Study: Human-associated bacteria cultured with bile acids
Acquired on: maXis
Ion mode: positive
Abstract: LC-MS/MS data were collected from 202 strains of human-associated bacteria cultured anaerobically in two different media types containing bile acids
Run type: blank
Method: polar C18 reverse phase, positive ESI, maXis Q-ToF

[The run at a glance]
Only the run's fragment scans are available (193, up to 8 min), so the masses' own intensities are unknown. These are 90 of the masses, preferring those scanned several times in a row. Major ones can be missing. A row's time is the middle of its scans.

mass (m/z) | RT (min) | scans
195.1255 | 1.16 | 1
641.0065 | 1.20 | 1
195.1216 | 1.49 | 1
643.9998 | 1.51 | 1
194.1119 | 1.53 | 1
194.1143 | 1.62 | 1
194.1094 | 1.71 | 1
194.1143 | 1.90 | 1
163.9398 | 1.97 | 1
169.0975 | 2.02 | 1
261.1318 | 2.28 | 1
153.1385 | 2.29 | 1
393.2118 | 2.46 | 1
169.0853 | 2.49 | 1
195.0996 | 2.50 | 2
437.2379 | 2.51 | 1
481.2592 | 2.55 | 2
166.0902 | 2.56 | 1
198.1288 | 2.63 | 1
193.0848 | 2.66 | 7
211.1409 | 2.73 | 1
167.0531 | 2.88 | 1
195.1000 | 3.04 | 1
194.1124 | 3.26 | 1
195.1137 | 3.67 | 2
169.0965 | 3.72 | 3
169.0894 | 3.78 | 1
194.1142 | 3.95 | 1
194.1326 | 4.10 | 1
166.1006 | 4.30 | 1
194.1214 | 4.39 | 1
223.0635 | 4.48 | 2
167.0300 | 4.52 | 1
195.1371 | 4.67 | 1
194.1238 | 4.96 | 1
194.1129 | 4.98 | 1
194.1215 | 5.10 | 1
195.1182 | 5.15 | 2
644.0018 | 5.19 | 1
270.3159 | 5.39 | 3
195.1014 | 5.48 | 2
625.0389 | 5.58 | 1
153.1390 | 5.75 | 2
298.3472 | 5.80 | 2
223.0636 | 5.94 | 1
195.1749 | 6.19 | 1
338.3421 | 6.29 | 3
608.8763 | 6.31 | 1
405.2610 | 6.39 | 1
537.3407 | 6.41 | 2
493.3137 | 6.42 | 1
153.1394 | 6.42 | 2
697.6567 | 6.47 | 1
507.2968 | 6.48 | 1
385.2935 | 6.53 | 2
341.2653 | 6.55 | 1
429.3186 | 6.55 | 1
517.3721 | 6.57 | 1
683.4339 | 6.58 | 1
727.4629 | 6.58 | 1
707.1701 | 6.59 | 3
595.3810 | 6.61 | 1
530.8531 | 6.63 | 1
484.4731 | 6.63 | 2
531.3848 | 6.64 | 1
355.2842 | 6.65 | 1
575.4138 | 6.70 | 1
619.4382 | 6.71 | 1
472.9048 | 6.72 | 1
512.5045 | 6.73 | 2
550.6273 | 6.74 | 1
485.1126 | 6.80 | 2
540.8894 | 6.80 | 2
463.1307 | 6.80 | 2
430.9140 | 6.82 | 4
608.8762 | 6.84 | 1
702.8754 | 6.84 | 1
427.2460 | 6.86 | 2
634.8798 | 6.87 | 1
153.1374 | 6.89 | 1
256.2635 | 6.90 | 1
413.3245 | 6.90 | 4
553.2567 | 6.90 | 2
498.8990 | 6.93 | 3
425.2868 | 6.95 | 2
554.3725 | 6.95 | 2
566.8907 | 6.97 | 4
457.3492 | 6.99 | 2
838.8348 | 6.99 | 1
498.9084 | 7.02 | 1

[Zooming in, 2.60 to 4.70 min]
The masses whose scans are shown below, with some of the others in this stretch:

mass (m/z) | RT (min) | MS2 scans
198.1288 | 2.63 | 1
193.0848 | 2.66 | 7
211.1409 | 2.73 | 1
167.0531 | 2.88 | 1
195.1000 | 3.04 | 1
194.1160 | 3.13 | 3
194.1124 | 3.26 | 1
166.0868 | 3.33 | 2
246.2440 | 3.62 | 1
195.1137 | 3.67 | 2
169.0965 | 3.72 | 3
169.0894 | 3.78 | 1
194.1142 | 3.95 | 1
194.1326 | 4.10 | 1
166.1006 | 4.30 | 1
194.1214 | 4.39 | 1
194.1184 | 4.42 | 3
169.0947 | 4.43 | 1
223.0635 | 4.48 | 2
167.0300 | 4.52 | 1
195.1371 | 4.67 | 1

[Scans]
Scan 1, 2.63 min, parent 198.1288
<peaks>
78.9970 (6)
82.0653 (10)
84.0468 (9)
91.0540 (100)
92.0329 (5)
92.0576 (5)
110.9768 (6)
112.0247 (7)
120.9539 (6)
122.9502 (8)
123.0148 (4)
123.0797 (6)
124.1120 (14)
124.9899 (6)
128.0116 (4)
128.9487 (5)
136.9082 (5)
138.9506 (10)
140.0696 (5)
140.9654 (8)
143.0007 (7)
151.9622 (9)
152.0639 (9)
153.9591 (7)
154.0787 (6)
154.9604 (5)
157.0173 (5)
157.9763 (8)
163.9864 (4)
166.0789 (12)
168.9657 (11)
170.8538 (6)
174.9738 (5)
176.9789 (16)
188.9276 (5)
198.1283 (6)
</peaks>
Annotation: Ion formula C14H16N+; adduct and structure open. This scan alone may not settle the call. Estimated probability 0.96.
Annotated peaks: 82.0653 = C5H8N+ loss of C9H8; 91.0540 = C7H7+ loss of C7H9N; 198.1283 = precursor

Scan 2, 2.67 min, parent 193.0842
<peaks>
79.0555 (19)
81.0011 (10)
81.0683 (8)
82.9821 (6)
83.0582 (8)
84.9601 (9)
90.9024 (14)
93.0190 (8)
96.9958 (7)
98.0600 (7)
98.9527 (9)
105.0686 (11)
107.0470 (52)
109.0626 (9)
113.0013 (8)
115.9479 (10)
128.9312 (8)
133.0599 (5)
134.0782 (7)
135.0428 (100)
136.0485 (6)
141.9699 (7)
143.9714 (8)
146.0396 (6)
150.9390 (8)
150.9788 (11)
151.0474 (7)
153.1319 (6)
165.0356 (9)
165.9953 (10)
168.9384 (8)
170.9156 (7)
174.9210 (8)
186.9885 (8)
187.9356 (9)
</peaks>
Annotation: Tentative composition C9H14NaO3+. This scan alone may not settle the call.

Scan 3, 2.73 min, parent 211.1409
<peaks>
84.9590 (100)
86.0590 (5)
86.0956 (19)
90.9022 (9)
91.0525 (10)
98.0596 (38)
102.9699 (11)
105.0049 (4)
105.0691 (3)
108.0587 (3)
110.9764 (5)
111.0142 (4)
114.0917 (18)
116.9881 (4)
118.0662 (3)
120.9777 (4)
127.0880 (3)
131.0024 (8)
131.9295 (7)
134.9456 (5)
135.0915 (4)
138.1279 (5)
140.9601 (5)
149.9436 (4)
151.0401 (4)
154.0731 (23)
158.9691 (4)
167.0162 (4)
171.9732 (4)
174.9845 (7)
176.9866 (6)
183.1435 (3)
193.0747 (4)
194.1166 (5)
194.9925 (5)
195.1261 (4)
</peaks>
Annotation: By mass alone: 114.0917 C6H12NO+, 86.0956 C5H12N+. Possible markers: 86.0956 (leucine or isoleucine immonium).

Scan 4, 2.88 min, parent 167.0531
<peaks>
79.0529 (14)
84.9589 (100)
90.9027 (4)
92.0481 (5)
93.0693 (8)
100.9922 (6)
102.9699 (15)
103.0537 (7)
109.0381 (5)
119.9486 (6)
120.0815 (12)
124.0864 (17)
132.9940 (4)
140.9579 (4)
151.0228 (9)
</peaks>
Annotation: By mass alone: 103.0537 C8H7+, 93.0693 C7H9+.

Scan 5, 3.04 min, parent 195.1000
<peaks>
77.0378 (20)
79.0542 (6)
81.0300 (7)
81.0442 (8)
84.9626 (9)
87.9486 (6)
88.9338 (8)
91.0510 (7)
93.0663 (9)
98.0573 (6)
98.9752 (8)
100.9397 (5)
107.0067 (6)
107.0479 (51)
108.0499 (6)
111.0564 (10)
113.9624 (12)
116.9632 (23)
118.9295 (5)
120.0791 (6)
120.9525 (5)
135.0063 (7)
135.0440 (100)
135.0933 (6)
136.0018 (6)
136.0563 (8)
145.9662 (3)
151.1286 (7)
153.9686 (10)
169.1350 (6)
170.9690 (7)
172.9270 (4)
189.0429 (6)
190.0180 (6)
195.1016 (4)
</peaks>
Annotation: By mass alone: 79.0542 C6H7+, 77.0378 C6H5+.

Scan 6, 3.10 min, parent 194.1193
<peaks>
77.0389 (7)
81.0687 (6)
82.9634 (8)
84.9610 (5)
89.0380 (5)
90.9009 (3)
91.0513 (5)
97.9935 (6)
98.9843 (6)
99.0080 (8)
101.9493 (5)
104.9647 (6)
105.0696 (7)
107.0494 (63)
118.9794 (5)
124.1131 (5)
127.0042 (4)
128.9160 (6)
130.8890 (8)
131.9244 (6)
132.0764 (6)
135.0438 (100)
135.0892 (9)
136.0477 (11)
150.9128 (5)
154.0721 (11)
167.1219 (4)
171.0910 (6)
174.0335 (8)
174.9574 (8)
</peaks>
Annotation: By mass alone: 107.0494 C7H7O+, 105.0696 C8H9+, 77.0389 C6H5+.

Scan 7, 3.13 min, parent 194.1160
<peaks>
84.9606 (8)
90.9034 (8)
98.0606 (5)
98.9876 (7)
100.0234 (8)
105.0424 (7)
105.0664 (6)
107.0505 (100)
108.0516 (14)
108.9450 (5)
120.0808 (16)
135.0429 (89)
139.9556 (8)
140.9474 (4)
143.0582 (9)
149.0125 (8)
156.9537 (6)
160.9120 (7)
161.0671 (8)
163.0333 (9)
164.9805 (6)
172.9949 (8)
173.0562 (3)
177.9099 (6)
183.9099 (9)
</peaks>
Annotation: Neutral losses: C3H9N to 135.0429. By mass alone: 120.0808 C8H10N+, 98.0606 C5H8NO+. Possible markers: 120.0808 (phenylalanine immonium).

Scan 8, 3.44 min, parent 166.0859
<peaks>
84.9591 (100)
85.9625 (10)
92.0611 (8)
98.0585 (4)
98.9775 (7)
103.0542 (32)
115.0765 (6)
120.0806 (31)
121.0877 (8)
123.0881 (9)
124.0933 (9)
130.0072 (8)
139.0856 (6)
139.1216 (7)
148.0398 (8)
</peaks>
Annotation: Tentative composition C9H12NO2+. This scan alone may not settle the call. Some main peaks are unassigned, so the spectrum may be mixed.

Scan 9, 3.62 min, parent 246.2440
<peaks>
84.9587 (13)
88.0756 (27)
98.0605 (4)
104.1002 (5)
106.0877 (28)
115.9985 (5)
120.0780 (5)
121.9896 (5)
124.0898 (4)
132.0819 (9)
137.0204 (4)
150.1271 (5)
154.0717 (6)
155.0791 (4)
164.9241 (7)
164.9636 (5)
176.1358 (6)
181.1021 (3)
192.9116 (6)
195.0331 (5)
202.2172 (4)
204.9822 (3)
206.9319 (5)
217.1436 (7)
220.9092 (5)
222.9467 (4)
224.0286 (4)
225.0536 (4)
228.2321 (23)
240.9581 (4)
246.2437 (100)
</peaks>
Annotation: Ion formula C14H32NO2+; adduct and structure open. This scan alone may not settle the call.

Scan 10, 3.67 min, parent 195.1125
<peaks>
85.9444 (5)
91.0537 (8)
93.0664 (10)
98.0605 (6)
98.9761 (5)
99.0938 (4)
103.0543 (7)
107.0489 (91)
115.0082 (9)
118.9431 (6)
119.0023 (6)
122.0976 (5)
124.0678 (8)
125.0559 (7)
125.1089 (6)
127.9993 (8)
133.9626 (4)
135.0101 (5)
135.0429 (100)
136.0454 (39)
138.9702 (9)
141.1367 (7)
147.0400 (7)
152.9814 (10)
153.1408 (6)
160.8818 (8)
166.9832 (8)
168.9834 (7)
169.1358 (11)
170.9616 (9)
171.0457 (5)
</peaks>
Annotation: Ion formula C10H15N2O2+; adduct and structure open. This scan alone may not settle the call.

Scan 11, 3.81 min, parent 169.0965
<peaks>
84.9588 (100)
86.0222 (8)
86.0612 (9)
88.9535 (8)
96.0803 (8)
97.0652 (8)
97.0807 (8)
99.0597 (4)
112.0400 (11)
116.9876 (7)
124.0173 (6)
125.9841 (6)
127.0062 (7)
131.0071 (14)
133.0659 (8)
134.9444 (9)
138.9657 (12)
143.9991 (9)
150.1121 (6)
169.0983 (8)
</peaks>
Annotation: By mass alone: 112.0400 C5H6NO2+, 97.0652 C6H9O+, 96.0803 C6H10N+.

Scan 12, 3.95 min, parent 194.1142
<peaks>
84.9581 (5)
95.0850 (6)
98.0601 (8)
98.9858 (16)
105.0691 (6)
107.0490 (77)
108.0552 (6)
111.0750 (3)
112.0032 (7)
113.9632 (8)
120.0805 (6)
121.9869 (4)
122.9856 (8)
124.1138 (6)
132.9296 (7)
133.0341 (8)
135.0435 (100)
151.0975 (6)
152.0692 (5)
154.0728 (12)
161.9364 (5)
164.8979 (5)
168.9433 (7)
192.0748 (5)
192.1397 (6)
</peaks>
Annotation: By mass alone: 120.0805 C8H10N+, 95.0850 C7H11+.

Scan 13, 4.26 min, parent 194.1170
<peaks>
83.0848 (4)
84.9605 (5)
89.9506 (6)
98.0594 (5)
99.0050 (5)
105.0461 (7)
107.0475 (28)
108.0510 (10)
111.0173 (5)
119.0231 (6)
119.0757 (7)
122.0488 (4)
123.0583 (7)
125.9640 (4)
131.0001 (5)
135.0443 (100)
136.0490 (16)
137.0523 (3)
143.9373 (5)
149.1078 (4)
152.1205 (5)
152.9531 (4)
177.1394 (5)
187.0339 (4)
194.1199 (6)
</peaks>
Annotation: Ion formula C11H16NO2+; adduct and structure open. This scan alone may not settle the call. Estimated probability 0.97.
Annotated peaks: 83.0848 = C6H11+ loss of C5H5NO2; 98.0594 = C5H8NO+ loss of C6H8O; 135.0443 = C8H7O2+ loss of C3H9N

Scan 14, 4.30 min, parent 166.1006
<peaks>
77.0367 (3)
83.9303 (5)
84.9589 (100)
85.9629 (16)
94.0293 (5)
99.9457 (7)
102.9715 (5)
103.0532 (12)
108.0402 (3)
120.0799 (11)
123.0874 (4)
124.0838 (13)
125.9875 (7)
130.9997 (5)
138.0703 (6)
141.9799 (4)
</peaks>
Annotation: Unassigned.

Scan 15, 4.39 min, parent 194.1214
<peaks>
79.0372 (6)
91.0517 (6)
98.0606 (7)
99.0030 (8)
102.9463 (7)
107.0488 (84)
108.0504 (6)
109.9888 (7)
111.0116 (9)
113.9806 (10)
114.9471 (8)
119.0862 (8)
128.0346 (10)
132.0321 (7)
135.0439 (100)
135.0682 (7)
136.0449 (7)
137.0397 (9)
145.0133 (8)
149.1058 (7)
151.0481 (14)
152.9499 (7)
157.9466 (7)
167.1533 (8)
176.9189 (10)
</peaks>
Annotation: Unknown.

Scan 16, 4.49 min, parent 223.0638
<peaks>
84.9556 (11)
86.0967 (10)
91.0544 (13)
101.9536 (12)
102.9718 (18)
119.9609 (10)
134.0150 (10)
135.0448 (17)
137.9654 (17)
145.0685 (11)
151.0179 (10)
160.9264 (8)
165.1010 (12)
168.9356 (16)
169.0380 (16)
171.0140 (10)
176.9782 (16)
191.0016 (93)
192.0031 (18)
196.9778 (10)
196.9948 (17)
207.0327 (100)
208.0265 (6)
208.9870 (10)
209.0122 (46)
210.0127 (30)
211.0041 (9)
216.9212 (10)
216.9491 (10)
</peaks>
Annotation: Tentative composition C9H19S3+. This scan alone may not settle the call. Some main peaks are unassigned, so the spectrum may be mixed.

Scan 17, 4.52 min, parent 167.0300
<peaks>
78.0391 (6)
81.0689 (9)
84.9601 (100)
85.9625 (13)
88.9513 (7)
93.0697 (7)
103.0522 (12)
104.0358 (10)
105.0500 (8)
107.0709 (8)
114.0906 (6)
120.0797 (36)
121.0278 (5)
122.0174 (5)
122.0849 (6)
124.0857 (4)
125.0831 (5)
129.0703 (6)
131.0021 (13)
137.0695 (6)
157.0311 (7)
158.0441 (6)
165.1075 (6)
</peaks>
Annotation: Likely inorganic or metal-containing ion. This scan alone may not settle the call. Estimated probability 0.66.

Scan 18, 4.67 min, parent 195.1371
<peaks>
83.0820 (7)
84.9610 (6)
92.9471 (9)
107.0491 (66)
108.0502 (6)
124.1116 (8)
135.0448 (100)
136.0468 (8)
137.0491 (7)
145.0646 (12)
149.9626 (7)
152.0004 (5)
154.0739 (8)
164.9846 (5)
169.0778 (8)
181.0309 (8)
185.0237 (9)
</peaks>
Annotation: Tentative composition C12H19O2+. This scan alone may not settle the call. Some main peaks are unassigned, so the spectrum may be mixed.

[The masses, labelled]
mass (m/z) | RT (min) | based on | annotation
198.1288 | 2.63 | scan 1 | probably C14H16N+
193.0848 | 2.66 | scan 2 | tentatively C9H14NaO3+
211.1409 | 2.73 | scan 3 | no label
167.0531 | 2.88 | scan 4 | no label
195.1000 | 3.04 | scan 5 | no label
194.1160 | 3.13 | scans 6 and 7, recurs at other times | no label (perhaps background, or a peak's tail)
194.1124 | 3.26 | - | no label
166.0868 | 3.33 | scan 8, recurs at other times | tentatively C9H12NO2+ (the spectrum may be mixed) (perhaps background, or a peak's tail)
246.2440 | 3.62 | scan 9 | probably C14H32NO2+
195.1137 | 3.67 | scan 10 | probably C10H15N2O2+
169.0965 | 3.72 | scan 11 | no label
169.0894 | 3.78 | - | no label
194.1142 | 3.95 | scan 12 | no label
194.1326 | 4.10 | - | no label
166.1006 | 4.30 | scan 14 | no label
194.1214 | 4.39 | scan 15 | no label
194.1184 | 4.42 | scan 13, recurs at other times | probably C11H16NO2+ (perhaps background, or a peak's tail)
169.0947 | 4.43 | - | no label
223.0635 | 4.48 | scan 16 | tentatively C9H19S3+ (the spectrum may be mixed)
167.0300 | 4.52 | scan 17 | probably an inorganic or metal-containing ion
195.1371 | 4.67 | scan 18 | tentatively C12H19O2+ (the spectrum may be mixed)